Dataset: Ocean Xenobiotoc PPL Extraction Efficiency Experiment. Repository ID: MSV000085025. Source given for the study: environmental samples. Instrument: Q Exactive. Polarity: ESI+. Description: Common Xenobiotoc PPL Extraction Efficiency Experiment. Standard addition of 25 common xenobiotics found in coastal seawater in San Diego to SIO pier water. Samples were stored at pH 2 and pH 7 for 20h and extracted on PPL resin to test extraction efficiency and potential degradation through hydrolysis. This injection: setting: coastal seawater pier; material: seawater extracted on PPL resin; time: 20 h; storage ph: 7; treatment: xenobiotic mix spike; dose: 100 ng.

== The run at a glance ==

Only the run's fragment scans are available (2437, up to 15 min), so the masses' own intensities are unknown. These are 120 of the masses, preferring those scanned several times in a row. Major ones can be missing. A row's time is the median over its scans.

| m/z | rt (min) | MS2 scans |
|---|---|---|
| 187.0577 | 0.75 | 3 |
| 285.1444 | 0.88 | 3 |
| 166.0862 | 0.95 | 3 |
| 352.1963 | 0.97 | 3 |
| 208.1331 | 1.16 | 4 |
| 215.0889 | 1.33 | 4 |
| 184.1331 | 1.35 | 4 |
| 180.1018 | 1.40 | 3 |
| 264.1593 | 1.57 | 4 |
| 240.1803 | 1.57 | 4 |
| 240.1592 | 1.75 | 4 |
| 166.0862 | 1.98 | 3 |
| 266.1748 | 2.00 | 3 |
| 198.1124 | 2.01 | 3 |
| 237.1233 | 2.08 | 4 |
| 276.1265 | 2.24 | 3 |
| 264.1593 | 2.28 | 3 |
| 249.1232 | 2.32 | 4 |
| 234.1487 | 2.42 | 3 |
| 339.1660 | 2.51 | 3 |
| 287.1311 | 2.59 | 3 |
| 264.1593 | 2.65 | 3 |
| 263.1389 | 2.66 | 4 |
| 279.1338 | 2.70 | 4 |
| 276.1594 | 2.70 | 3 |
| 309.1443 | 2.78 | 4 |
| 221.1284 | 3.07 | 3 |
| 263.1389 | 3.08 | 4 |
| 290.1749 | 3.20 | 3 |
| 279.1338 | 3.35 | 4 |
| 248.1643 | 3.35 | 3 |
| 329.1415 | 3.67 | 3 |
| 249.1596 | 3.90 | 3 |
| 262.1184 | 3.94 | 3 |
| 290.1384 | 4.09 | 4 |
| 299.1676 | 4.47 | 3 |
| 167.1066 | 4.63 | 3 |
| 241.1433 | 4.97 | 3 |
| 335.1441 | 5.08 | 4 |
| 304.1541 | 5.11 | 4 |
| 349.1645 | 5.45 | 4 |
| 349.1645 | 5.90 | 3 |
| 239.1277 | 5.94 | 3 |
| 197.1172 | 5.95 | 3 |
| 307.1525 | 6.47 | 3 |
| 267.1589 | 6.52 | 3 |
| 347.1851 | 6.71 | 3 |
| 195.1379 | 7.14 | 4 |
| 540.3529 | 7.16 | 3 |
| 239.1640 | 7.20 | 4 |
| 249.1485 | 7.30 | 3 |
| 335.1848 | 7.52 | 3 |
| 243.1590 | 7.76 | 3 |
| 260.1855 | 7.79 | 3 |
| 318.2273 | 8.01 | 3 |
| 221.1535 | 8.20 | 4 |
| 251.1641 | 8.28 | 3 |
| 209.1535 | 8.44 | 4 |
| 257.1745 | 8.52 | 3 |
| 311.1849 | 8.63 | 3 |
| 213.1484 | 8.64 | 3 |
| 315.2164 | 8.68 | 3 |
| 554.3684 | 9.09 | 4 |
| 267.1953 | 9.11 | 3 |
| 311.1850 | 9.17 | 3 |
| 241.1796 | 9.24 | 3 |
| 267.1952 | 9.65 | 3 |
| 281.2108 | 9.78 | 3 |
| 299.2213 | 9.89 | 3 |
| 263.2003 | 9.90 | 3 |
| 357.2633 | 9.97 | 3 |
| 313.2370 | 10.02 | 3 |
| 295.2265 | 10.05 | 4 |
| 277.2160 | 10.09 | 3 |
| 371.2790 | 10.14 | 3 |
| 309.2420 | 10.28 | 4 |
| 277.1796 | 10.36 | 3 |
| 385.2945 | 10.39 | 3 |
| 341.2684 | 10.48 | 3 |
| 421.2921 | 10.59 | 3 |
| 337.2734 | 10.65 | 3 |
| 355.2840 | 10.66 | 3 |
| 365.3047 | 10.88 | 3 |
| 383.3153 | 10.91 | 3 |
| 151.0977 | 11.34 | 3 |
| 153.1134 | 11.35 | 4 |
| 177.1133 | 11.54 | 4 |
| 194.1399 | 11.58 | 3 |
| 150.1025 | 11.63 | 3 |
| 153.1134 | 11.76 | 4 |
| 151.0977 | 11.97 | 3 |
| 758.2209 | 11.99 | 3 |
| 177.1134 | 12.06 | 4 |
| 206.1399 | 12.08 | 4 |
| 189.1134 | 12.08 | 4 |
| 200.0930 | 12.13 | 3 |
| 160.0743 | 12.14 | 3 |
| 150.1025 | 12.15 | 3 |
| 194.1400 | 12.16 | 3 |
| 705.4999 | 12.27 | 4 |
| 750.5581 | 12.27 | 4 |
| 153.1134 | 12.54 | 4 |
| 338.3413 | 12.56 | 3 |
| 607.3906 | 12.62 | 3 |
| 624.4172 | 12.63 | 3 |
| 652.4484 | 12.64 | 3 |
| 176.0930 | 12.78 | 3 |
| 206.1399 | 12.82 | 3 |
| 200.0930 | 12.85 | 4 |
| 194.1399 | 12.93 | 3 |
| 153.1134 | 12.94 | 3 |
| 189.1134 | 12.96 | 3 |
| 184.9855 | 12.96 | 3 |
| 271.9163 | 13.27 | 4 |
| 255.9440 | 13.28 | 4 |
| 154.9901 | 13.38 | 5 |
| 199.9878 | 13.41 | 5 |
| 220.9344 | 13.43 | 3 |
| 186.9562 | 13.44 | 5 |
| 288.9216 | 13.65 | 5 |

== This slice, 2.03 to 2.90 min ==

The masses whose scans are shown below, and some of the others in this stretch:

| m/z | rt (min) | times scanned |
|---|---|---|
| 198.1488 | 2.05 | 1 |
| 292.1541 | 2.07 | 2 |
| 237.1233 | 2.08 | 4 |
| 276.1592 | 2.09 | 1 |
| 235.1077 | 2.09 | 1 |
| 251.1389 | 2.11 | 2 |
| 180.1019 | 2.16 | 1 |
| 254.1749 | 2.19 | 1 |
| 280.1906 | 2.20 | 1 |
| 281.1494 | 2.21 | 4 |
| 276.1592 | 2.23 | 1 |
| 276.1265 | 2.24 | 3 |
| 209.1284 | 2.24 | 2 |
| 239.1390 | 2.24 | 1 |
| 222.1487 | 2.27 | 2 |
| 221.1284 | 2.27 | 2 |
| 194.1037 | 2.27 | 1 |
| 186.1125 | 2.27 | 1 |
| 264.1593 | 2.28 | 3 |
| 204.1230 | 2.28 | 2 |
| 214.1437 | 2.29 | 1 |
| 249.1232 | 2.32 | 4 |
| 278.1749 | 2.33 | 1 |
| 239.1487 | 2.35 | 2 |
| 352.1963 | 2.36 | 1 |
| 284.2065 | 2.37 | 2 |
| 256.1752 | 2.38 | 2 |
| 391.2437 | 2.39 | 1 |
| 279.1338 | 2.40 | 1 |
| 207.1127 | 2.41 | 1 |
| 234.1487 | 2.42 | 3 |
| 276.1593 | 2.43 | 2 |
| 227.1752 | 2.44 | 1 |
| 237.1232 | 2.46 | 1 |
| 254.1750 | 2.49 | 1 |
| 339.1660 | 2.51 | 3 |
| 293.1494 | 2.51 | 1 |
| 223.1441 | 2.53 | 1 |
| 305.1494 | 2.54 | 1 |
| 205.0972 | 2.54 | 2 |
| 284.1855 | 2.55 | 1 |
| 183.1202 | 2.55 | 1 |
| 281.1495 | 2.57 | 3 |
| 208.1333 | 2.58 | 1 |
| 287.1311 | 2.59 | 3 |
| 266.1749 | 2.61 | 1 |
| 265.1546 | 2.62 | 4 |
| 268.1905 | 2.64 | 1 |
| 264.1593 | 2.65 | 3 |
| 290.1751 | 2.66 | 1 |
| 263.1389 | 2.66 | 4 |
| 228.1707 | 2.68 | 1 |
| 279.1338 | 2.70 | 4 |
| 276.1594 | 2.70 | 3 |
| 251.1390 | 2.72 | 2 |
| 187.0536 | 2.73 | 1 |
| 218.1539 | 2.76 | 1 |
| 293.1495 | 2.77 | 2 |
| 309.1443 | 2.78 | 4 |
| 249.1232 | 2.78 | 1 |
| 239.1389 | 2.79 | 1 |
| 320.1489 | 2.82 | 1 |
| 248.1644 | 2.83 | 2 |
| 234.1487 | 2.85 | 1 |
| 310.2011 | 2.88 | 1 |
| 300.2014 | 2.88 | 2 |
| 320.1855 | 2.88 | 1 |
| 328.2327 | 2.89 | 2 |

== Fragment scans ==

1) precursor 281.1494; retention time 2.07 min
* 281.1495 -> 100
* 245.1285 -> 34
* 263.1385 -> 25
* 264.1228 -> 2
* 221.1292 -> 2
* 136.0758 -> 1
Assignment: The ion is C14H21N2O4+. Estimated probability 0.99.
Structure candidates for C14H20N2O4 [M+H]+, most likely first: NCCCC(NC(Cc1ccccc1)C(=O)O)C(=O)O: 0.16; 2,5-bis(propylamino)terephthalic acid, CCCNc1cc(C(=O)O)c(NCCC)cc1C(=O)O: 0.09; none of these: 0.75
Peak formulas, by exact mass: 136.0758 C8H10NO+; 221.1292 C12H17N2O2+; 245.1285 C14H17N2O2+; 263.1385 C14H19N2O3+; 264.1228 C14H18NO4+; 281.1495 C14H21N2O4+ precursor

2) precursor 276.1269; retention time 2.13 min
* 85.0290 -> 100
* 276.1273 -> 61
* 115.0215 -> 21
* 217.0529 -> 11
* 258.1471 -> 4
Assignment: Best ion formula, uncertain: C12H22NO4S+. Estimated probability 0.88.
Peak formulas, by exact mass: 85.0290 C4H5O2+; 115.0215 C5H7OS+; 217.0529 C9H13O4S+; 276.1273 C12H22NO4S+ precursor

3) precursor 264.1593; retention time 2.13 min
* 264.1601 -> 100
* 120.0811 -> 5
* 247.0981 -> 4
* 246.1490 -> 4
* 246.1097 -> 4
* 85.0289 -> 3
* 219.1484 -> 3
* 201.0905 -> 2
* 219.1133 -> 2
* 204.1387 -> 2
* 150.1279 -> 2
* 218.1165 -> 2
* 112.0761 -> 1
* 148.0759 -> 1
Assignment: Ion C15H22NO3+, likely [M+H]+ of C15H21NO3; structure open. Estimated probability 0.80.
Peak formulas, by exact mass: 85.0289 C4H5O2+; 112.0761 C6H10NO+; 120.0811 C8H10N+; 148.0759 C9H10NO+; 150.1279 C10H16N+; 201.0905 C13H13O2+; 204.1387 C13H18NO+; 246.1490 C15H20NO2+; 264.1601 C15H22NO3+ precursor

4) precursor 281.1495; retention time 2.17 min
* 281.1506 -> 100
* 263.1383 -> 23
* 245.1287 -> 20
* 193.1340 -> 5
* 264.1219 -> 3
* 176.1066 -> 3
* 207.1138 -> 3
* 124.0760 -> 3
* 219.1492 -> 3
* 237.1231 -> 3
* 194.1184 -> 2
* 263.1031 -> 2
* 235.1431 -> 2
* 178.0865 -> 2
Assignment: The ion is C14H21N2O4+. Estimated probability 0.99.
Structure candidates for C14H20N2O4 [M+H]+, most likely first: NCCCC(NC(Cc1ccccc1)C(=O)O)C(=O)O: 0.15; 2,5-bis(propylamino)terephthalic acid, CCCNc1cc(C(=O)O)c(NCCC)cc1C(=O)O: 0.09; none of these: 0.76
Peak formulas, by exact mass: 124.0760 C7H10NO+; 176.1066 C11H14NO+; 178.0865 C10H12NO2+; 193.1340 C11H17N2O+; 194.1184 C11H16NO2+; 207.1138 C11H15N2O2+; 219.1492 C13H19N2O+; 237.1231 C12H17N2O3+; 245.1287 C14H17N2O2+; 281.1506 C14H21N2O4+ precursor

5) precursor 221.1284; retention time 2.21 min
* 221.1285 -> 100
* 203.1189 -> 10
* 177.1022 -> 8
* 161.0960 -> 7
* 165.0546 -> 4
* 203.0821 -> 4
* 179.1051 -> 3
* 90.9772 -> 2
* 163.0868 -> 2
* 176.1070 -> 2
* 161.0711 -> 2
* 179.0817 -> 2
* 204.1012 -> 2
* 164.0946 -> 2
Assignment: The ion is C12H17N2O2+. A better scan would help confirm this. Estimated probability 0.97.
Peak formulas, by exact mass: 161.0711 C9H9N2O+; 161.0960 C11H13O+; 163.0868 C9H11N2O+; 164.0946 C9H12N2O+•; 176.1070 C11H14NO+; 177.1022 C10H13N2O+; 179.0817 C9H11N2O2+; 203.1189 C12H15N2O+; 221.1285 C12H17N2O2+ precursor

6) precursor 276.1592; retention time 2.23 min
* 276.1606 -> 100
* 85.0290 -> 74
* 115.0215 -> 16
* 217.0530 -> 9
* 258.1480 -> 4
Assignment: Best ion formula, uncertain: C16H22NO3+. Estimated probability 0.81.
Peak formulas, by exact mass: 85.0290 C4H5O2+; 276.1606 C16H22NO3+ precursor

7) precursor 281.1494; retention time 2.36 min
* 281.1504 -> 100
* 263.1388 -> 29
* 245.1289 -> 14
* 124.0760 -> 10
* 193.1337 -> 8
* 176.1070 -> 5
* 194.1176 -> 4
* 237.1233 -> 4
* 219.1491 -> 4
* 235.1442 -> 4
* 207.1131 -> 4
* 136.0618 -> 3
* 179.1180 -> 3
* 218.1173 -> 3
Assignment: The ion is C14H21N2O4+. Estimated probability 0.96.
Peak formulas, by exact mass: 124.0760 C7H10NO+; 176.1070 C11H14NO+; 179.1180 C10H15N2O+; 193.1337 C11H17N2O+; 194.1176 C11H16NO2+; 207.1131 C11H15N2O2+; 218.1173 C13H16NO2+; 219.1491 C13H19N2O+; 235.1442 C13H19N2O2+; 237.1233 C12H17N2O3+; 245.1289 C14H17N2O2+; 263.1388 C14H19N2O3+; 281.1504 C14H21N2O4+ precursor

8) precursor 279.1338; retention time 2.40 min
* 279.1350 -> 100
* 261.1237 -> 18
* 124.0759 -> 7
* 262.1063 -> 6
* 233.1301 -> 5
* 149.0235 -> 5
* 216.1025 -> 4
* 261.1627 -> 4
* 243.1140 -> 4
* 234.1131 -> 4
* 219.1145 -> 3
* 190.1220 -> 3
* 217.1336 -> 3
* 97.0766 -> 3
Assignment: The ion is C14H19N2O4+. Estimated probability 0.95.
Peak formulas, by exact mass: 97.0766 C5H9N2+; 124.0759 C7H10NO+; 149.0235 C8H5O3+; 190.1220 C12H16NO+; 216.1025 C13H14NO2+; 217.1336 C13H17N2O+; 234.1131 C13H16NO3+; 243.1140 C14H15N2O2+; 261.1237 C14H17N2O3+; 279.1350 C14H19N2O4+ precursor

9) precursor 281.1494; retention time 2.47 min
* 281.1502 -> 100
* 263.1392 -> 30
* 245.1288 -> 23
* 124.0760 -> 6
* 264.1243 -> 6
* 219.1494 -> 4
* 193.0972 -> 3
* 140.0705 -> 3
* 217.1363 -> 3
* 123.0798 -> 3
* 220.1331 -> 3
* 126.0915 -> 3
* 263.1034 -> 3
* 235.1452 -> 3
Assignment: The ion is C14H21N2O4+. Estimated probability 1.00.
Peak formulas, by exact mass: 123.0798 C8H11O+; 124.0760 C7H10NO+; 126.0915 C7H12NO+; 140.0705 C7H10NO2+; 193.0972 C10H13N2O2+; 219.1494 C13H19N2O+; 220.1331 C13H18NO2+; 235.1452 C13H19N2O2+; 245.1288 C14H17N2O2+; 263.1392 C14H19N2O3+; 264.1243 C14H18NO4+; 281.1502 C14H21N2O4+ precursor

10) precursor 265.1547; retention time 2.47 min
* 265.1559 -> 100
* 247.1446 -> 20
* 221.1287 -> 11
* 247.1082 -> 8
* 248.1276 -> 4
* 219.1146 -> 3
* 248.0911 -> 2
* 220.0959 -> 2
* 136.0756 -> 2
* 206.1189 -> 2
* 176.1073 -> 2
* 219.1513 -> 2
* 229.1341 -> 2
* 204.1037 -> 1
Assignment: The ion is C14H21N2O3+. Estimated probability 0.99.
Peak formulas, by exact mass: 136.0756 C8H10NO+; 176.1073 C11H14NO+; 206.1189 C12H16NO2+; 221.1287 C12H17N2O2+; 229.1341 C14H17N2O+; 247.1446 C14H19N2O2+; 248.1276 C14H18NO3+; 265.1559 C14H21N2O3+ precursor

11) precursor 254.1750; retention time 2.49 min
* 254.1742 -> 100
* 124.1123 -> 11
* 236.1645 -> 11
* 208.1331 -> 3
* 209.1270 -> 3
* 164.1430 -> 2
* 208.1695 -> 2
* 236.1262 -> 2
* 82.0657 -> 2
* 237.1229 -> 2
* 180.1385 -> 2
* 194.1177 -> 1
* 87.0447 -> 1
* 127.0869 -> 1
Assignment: Ion C14H24NO3+, likely [M+H]+ of C14H23NO3; structure open. Estimated probability 0.78.
Peak formulas, by exact mass: 82.0657 C5H8N+; 87.0447 C4H7O2+; 124.1123 C8H14N+; 164.1430 C11H18N+; 180.1385 C11H18NO+; 194.1177 C11H16NO2+; 208.1331 C12H18NO2+; 208.1695 C13H22NO+; 236.1645 C14H22NO2+; 254.1742 C14H24NO3+ precursor

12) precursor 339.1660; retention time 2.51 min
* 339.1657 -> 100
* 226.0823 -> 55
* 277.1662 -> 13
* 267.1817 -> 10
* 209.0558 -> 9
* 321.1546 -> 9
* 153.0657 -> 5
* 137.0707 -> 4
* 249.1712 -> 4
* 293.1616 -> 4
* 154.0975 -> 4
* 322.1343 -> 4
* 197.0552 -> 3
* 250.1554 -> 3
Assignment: Best ion formula, uncertain: C15H23N4O5+. Estimated probability 0.81.
Peak formulas, by exact mass: 137.0707 C7H9N2O+; 153.0657 C7H9N2O2+; 154.0975 C7H12N3O+; 197.0552 C8H9N2O4+; 209.0558 C9H9N2O4+; 226.0823 C9H12N3O4+; 249.1712 C13H21N4O+; 250.1554 C13H20N3O2+; 267.1817 C13H23N4O2+; 277.1662 C14H21N4O2+; 293.1616 C14H21N4O3+; 339.1657 C15H23N4O5+ precursor

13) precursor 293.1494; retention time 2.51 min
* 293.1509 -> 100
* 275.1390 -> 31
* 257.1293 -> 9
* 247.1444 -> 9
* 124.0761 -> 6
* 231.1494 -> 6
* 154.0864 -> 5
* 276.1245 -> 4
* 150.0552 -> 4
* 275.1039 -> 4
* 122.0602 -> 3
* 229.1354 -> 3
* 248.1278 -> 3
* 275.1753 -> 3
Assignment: The ion is C15H21N2O4+. Estimated probability 1.00.
Peak formulas, by exact mass: 122.0602 C7H8NO+; 124.0761 C7H10NO+; 150.0552 C8H8NO2+; 154.0864 C8H12NO2+; 231.1494 C14H19N2O+; 247.1444 C14H19N2O2+; 248.1278 C14H18NO3+; 257.1293 C15H17N2O2+; 275.1390 C15H19N2O3+; 293.1509 C15H21N2O4+ precursor

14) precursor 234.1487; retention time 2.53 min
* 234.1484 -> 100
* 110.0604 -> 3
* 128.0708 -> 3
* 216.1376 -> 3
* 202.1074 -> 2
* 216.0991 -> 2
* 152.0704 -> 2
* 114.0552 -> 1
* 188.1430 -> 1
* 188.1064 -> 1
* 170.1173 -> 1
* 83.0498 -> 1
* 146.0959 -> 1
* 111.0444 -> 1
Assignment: The ion is C14H20NO2+. Estimated probability 0.99.
Peak formulas, by exact mass: 83.0498 C5H7O+; 110.0604 C6H8NO+; 111.0444 C6H7O2+; 114.0552 C5H8NO2+; 128.0708 C6H10NO2+; 146.0959 C10H12N+; 152.0704 C8H10NO2+; 170.1173 C9H16NO2+; 188.1064 C12H14NO+; 188.1430 C13H18N+; 234.1484 C14H20NO2+ precursor

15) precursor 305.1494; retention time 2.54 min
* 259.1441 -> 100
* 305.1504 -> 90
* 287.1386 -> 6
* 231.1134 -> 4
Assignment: The ion is C16H21N2O4+. Estimated probability 1.00.
Structure candidates for C16H20N2O4 [M+H]+, most likely first: O=C1CC2OCC=C3CN4CCC5(C(=O)O)C(N1)C2C3CC45: 0.06; CCC1=C(C=C2NC(=O)C(CCC(=O)O)=C2C)NC(=O)C1C: 0.05; CCC1C(=O)NC(C=C2NC(=O)C(CCC(=O)O)=C2C)=C1C: 0.04; none of these: 0.85
Peak formulas, by exact mass: 231.1134 C13H15N2O2+; 259.1441 C15H19N2O2+; 287.1386 C16H19N2O3+; 305.1504 C16H21N2O4+ precursor

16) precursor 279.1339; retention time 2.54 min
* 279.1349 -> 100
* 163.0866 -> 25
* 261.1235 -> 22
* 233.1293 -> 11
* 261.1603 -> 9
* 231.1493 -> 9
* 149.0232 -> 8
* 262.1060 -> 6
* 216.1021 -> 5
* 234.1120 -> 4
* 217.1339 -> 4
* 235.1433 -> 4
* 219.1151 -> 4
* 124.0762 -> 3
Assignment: The ion is C14H19N2O4+. Estimated probability 0.95.
Peak formulas, by exact mass: 124.0762 C7H10NO+; 149.0232 C8H5O3+; 163.0866 C9H11N2O+; 216.1021 C13H14NO2+; 217.1339 C13H17N2O+; 233.1293 C13H17N2O2+; 234.1120 C13H16NO3+; 261.1235 C14H17N2O3+; 279.1349 C14H19N2O4+ precursor

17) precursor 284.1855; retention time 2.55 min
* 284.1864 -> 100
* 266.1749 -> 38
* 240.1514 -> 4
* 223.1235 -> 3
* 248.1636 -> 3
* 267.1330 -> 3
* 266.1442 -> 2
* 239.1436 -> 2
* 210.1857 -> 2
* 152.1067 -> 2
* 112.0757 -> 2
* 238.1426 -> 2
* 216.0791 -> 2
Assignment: The ion is C15H26NO4+. Estimated probability 0.95.
Peak formulas, by exact mass: 112.0757 C6H10NO+; 152.1067 C9H14NO+; 210.1857 C13H24NO+; 266.1749 C15H24NO3+; 284.1864 C15H26NO4+ precursor

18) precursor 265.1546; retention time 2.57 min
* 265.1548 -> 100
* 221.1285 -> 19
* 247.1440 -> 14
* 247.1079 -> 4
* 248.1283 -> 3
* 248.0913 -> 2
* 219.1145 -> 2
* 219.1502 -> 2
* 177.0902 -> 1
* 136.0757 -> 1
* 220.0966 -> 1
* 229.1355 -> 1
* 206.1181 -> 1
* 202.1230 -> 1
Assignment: The ion is C14H21N2O3+. Estimated probability 0.99.
Peak formulas, by exact mass: 136.0757 C8H10NO+; 202.1230 C13H16NO+; 206.1181 C12H16NO2+; 219.1502 C13H19N2O+; 220.0966 C12H14NO3+; 221.1285 C12H17N2O2+; 247.1440 C14H19N2O2+; 248.1283 C14H18NO3+; 265.1548 C14H21N2O3+ precursor

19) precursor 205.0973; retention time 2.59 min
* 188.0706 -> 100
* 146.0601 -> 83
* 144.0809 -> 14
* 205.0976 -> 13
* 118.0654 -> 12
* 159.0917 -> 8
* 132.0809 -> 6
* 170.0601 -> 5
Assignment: [M+H]+ of Tryptophan (C11H12N2O2); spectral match. NC(Cc1c[nH]c2ccccc12)C(=O)O Could also be O=C(O)CNCc1c[nH]c2ccccc12. Compound class: Indoles and derivatives.
Peak formulas, by exact mass: 118.0654 C8H8N+; 132.0809 C9H10N+; 144.0809 C10H10N+; 146.0601 C9H8NO+; 159.0917 C10H11N2+; 170.0601 C11H8NO+; 188.0706 C11H10NO2+; 205.0976 C11H13N2O2+ precursor

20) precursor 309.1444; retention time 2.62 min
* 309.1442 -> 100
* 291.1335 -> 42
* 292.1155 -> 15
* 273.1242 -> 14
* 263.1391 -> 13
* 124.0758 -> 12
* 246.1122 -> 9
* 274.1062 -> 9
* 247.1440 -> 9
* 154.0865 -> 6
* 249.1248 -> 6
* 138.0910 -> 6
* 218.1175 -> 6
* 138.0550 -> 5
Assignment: The ion is C15H21N2O5+. Estimated probability 0.99.
Peak formulas, by exact mass: 124.0758 C7H10NO+; 138.0550 C7H8NO2+; 138.0910 C8H12NO+; 154.0865 C8H12NO2+; 218.1175 C13H16NO2+; 246.1122 C14H16NO3+; 247.1440 C14H19N2O2+; 249.1248 C13H17N2O3+; 263.1391 C14H19N2O3+; 273.1242 C15H17N2O3+; 291.1335 C15H19N2O4+; 309.1442 C15H21N2O5+ precursor

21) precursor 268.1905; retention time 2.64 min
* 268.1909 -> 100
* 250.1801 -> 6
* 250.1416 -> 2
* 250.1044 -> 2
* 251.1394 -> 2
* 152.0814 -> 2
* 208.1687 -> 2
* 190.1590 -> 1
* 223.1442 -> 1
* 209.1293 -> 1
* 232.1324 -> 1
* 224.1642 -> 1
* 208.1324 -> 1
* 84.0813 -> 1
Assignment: Ion C15H26NO3+, likely [M+H]+ of C15H25NO3; structure open. Estimated probability 0.82.
Structure candidates for C15H25NO3 [M+H]+, most likely first: Myxofacycline A, CC(C)CCCCCc1cc(CCCC(=O)O)no1: 0.14; none of these: 0.86
Peak formulas, by exact mass: 84.0813 C5H10N+; 190.1590 C13H20N+; 224.1642 C13H22NO2+; 250.1801 C15H24NO2+; 268.1909 C15H26NO3+ precursor

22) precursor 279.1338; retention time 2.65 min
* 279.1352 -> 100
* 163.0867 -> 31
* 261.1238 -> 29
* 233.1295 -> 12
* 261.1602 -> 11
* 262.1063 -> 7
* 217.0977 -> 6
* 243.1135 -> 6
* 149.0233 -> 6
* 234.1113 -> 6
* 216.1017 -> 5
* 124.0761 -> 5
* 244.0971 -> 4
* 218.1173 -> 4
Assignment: The ion is C14H19N2O4+. Estimated probability 0.95.
Peak formulas, by exact mass: 124.0761 C7H10NO+; 149.0233 C8H5O3+; 163.0867 C9H11N2O+; 216.1017 C13H14NO2+; 217.0977 C12H13N2O2+; 218.1173 C13H16NO2+; 233.1295 C13H17N2O2+; 243.1135 C14H15N2O2+; 244.0971 C14H14NO3+; 261.1238 C14H17N2O3+; 279.1352 C14H19N2O4+ precursor

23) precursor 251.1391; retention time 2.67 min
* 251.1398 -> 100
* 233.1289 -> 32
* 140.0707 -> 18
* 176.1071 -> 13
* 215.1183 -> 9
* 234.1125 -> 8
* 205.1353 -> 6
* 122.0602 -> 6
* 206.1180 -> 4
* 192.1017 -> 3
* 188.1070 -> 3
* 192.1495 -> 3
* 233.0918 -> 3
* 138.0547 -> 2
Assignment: The ion is C13H19N2O3+. Estimated probability 1.00.
Peak formulas, by exact mass: 122.0602 C7H8NO+; 138.0547 C7H8NO2+; 140.0707 C7H10NO2+; 176.1071 C11H14NO+; 188.1070 C12H14NO+; 192.1017 C11H14NO2+; 206.1180 C12H16NO2+; 215.1183 C13H15N2O+; 233.1289 C13H17N2O2+; 234.1125 C13H16NO3+; 251.1398 C13H19N2O3+ precursor

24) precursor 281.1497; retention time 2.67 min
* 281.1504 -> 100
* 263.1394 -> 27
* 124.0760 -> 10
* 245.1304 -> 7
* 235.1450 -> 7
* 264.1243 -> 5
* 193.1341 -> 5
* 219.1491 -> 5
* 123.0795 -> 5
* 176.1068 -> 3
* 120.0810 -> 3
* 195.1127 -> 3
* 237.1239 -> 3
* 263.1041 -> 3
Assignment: The ion is C14H21N2O4+. Estimated probability 0.96.
Peak formulas, by exact mass: 120.0810 C8H10N+; 124.0760 C7H10NO+; 176.1068 C11H14NO+; 193.1341 C11H17N2O+; 195.1127 C10H15N2O2+; 219.1491 C13H19N2O+; 235.1450 C13H19N2O2+; 237.1239 C12H17N2O3+; 263.1394 C14H19N2O3+; 264.1243 C14H18NO4+; 281.1504 C14H21N2O4+ precursor

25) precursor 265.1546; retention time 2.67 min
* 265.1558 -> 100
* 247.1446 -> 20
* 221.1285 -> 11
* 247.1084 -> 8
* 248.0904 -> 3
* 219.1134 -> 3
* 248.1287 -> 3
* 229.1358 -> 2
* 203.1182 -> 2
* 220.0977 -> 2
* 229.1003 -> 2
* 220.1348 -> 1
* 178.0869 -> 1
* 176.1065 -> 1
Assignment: The ion is C14H21N2O3+. Estimated probability 0.99.
Peak formulas, by exact mass: 176.1065 C11H14NO+; 178.0869 C10H12NO2+; 203.1182 C12H15N2O+; 219.1134 C12H15N2O2+; 220.0977 C12H14NO3+; 221.1285 C12H17N2O2+; 247.1446 C14H19N2O2+; 248.1287 C14H18NO3+; 265.1558 C14H21N2O3+ precursor

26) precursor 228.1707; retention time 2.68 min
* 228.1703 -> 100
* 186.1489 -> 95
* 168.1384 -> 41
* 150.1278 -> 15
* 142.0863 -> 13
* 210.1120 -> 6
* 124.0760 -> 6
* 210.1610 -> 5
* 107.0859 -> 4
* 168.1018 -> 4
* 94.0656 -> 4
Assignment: Best ion formula, uncertain: C11H22N3O2+. Estimated probability 0.80.
Peak formulas, by exact mass: 94.0656 C6H8N+; 107.0859 C8H11+; 124.0760 C7H10NO+; 142.0863 C7H12NO2+; 150.1278 C10H16N+; 168.1018 C9H14NO2+; 168.1384 C10H18NO+; 186.1489 C10H20NO2+; 210.1610 C11H20N3O+; 228.1703 C11H22N3O2+ precursor

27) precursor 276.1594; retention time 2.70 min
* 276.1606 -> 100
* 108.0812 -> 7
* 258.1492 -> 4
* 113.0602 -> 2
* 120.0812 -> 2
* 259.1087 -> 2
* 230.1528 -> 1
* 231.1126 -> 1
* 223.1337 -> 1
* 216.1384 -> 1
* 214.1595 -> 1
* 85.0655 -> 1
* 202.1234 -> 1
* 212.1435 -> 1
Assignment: The ion is C16H22NO3+. Estimated probability 1.00.
Structure candidates for C16H21NO3 [M+H]+, most likely first: Annotine, CC12CC34C5CCCN3CC=CC4(O)C1CC5OC2=O: 0.09; O=C1CC2=C(CCCN3CCC4=CCC(O)CC423)CO1: 0.04; none of these: 0.87
Peak formulas, by exact mass: 85.0655 C5H9O+; 108.0812 C7H10N+; 113.0602 C6H9O2+; 120.0812 C8H10N+; 202.1234 C13H16NO+; 212.1435 C15H18N+; 214.1595 C15H20N+; 216.1384 C14H18NO+; 223.1337 C13H19O3+; 258.1492 C16H20NO2+; 276.1606 C16H22NO3+ precursor

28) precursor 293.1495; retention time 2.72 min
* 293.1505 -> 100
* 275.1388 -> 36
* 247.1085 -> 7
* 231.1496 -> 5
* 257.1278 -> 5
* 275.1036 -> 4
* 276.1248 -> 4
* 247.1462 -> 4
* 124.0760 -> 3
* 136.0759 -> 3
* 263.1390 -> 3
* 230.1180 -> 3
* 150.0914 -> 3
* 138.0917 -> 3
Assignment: The ion is C15H21N2O4+. Estimated probability 1.00.
Peak formulas, by exact mass: 124.0760 C7H10NO+; 136.0759 C8H10NO+; 138.0917 C8H12NO+; 150.0914 C9H12NO+; 230.1180 C14H16NO2+; 231.1496 C14H19N2O+; 247.1085 C13H15N2O3+; 263.1390 C14H19N2O3+; 275.1388 C15H19N2O3+; 293.1505 C15H21N2O4+ precursor

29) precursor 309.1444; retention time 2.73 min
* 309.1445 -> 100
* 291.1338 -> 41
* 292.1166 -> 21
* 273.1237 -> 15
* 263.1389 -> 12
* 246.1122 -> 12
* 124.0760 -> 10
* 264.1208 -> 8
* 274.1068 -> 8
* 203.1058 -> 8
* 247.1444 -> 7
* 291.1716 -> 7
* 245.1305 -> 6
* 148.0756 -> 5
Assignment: The ion is C15H21N2O5+. Estimated probability 0.99.
Peak formulas, by exact mass: 124.0760 C7H10NO+; 148.0756 C9H10NO+; 246.1122 C14H16NO3+; 247.1444 C14H19N2O2+; 263.1389 C14H19N2O3+; 273.1237 C15H17N2O3+; 291.1338 C15H19N2O4+; 309.1445 C15H21N2O5+ precursor

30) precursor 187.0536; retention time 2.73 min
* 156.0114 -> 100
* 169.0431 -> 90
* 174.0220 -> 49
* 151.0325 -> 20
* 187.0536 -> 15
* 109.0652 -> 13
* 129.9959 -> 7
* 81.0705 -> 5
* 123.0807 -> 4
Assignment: Ion C7H11N2O2S+, likely [M+H]+ of C7H10N2O2S; structure open. Estimated probability 0.99. Class: Azoles.
Structure candidates for C7H10N2O2S [M+H]+, most likely first: 2-(1-hydroxyethyl)-N-methyl-1,3-thiazole-4-carboxamide, CNC(=O)c1csc(C(C)O)n1: 0.47; none of these: 0.53
Peak formulas, by exact mass: 81.0705 C6H9+; 109.0652 C7H9O+; 129.9959 C4H4NO2S+; 151.0325 C7H7N2S+; 156.0114 C6H6NO2S+; 169.0431 C7H9N2OS+; 187.0536 C7H11N2O2S+ precursor

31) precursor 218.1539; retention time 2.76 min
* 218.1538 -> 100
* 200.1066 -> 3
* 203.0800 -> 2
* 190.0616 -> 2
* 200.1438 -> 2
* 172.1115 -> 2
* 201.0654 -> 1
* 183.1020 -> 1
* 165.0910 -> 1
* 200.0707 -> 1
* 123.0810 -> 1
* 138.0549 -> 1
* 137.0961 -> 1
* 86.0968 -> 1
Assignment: Best ion formula, uncertain: C14H20NO+.

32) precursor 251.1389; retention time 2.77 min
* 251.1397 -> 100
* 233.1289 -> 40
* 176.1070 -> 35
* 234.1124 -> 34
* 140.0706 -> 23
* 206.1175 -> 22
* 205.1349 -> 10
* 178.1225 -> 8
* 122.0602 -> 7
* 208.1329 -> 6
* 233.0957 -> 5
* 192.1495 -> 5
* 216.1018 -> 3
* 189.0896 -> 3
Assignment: The ion is C13H19N2O3+. Estimated probability 1.00.
Peak formulas, by exact mass: 122.0602 C7H8NO+; 140.0706 C7H10NO2+; 176.1070 C11H14NO+; 178.1225 C11H16NO+; 205.1349 C12H17N2O+; 206.1175 C12H16NO2+; 208.1329 C12H18NO2+; 216.1018 C13H14NO2+; 233.1289 C13H17N2O2+; 234.1124 C13H16NO3+; 251.1397 C13H19N2O3+ precursor

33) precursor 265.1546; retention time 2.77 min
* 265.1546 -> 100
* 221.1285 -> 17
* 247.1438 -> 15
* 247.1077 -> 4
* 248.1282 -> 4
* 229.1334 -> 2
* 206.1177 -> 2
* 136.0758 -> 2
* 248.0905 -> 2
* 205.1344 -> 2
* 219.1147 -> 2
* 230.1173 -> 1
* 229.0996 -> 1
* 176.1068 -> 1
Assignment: The ion is C14H21N2O3+. Estimated probability 0.99.
Peak formulas, by exact mass: 136.0758 C8H10NO+; 176.1068 C11H14NO+; 205.1344 C12H17N2O+; 206.1177 C12H16NO2+; 221.1285 C12H17N2O2+; 229.1334 C14H17N2O+; 230.1173 C14H16NO2+; 247.1438 C14H19N2O2+; 248.1282 C14H18NO3+; 265.1546 C14H21N2O3+ precursor

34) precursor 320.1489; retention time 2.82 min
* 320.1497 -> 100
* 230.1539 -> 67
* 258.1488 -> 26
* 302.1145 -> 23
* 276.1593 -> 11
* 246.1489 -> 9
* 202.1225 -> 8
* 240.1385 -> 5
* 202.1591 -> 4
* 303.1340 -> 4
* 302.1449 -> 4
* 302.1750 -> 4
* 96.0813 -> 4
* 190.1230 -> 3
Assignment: Ion C17H22NO5+, likely [M+H]+ of C17H21NO5; structure open. Estimated probability 0.86.
Peak formulas, by exact mass: 96.0813 C6H10N+; 190.1230 C12H16NO+; 202.1225 C13H16NO+; 202.1591 C14H20N+; 230.1539 C15H20NO+; 240.1385 C16H18NO+; 246.1489 C15H20NO2+; 258.1488 C16H20NO2+; 276.1593 C16H22NO3+; 302.1145 C17H18O5+•; 320.1497 C17H22NO5+ precursor

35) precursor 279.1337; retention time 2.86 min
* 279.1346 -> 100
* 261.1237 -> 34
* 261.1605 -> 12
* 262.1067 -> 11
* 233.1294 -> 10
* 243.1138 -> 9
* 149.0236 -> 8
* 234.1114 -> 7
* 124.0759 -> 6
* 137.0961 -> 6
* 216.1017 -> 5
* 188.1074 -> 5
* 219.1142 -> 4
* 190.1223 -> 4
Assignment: Best ion formula, uncertain: C14H19N2O4+. Estimated probability 0.90.
Peak formulas, by exact mass: 124.0759 C7H10NO+; 137.0961 C9H13O+; 149.0236 C8H5O3+; 188.1074 C12H14NO+; 190.1223 C12H16NO+; 216.1017 C13H14NO2+; 233.1294 C13H17N2O2+; 243.1138 C14H15N2O2+; 261.1237 C14H17N2O3+; 279.1346 C14H19N2O4+ precursor

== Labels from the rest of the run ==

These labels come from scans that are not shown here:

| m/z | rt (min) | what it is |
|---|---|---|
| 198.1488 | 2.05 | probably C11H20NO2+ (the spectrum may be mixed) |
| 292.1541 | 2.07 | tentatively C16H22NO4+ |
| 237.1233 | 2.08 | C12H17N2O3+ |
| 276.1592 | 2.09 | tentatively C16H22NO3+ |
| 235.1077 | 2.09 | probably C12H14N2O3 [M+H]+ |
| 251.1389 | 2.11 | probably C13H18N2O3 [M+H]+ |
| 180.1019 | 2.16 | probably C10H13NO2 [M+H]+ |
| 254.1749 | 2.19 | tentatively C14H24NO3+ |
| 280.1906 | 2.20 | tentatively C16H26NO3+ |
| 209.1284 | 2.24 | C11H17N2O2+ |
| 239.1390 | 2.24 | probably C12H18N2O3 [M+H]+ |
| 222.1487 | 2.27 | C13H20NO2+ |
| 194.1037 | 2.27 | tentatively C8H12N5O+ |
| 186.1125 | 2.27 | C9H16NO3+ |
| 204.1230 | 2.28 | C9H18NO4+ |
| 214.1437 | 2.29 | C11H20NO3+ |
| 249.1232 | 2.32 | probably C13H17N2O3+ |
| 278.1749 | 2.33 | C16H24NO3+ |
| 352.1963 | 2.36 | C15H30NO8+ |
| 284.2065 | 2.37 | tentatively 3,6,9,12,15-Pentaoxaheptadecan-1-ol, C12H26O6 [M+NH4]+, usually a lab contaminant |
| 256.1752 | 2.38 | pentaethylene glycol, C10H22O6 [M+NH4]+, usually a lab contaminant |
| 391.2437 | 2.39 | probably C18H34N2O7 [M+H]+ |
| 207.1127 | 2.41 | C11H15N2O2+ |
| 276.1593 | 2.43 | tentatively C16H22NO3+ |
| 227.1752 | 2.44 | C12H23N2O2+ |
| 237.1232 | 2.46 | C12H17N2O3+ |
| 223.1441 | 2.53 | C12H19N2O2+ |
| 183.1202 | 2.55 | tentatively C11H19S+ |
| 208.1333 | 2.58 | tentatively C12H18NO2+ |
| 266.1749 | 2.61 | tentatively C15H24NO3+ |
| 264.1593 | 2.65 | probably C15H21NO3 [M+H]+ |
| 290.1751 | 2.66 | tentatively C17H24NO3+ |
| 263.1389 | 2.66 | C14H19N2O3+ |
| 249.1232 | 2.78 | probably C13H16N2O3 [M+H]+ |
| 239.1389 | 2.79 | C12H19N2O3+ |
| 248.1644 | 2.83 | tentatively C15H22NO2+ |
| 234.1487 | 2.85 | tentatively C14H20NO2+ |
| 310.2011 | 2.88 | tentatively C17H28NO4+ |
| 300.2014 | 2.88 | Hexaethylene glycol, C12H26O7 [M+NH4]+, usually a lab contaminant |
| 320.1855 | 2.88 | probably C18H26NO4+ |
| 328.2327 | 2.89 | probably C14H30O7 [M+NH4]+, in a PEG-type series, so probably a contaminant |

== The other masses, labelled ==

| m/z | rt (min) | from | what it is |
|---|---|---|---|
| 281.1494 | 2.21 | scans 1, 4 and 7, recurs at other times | C14H21N2O4+ (perhaps background, or a peak's tail) |
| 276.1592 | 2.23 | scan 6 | tentatively C16H22NO3+ |
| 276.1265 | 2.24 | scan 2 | tentatively C12H22NO4S+ |
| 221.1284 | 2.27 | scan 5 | probably C12H17N2O2+ |
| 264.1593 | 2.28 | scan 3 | probably C15H21NO3 [M+H]+ |
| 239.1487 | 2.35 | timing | probably [M+H]+ of the molecule that gives 256.1752 (pentaethylene glycol), usually a lab contaminant |
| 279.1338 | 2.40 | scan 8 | C14H19N2O4+ |
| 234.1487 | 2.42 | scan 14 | C14H20NO2+ |
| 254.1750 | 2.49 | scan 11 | probably C14H23NO3 [M+H]+ |
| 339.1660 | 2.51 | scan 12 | tentatively C15H23N4O5+ |
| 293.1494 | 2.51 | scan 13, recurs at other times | C15H21N2O4+ (perhaps background, or a peak's tail) |
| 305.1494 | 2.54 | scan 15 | C16H21N2O4+ |
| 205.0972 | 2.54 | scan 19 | putatively Tryptophan or an isomer, C11H12N2O2 [M+H]+ |
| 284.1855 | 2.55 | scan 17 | C15H26NO4+ |
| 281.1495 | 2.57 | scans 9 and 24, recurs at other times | C14H21N2O4+ (perhaps background, or a peak's tail) |
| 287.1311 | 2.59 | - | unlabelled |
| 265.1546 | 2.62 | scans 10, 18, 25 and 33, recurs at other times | C14H21N2O3+ (perhaps background, or a peak's tail) |
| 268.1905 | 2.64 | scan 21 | probably C15H25NO3 [M+H]+ |
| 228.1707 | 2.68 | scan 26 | tentatively C11H22N3O2+ |
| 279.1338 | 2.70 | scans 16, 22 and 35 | C14H19N2O4+ |
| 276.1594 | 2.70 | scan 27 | C16H22NO3+ |
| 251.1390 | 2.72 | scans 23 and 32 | C13H19N2O3+ |
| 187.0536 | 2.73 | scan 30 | probably C7H10N2O2S [M+H]+ |
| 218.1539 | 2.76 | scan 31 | tentatively C14H20NO+ |
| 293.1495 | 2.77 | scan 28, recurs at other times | C15H21N2O4+ (perhaps background, or a peak's tail) |
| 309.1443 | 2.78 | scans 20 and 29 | C15H21N2O5+ |
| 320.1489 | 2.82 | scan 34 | probably C17H21NO5 [M+H]+ |

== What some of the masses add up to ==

- At 2.38 min, 2 masses probably come from one molecule, pentaethylene glycol (C10H22O6), usually a lab contaminant: 256.1752 [M+NH4]+ and 239.1487 [M+H]+.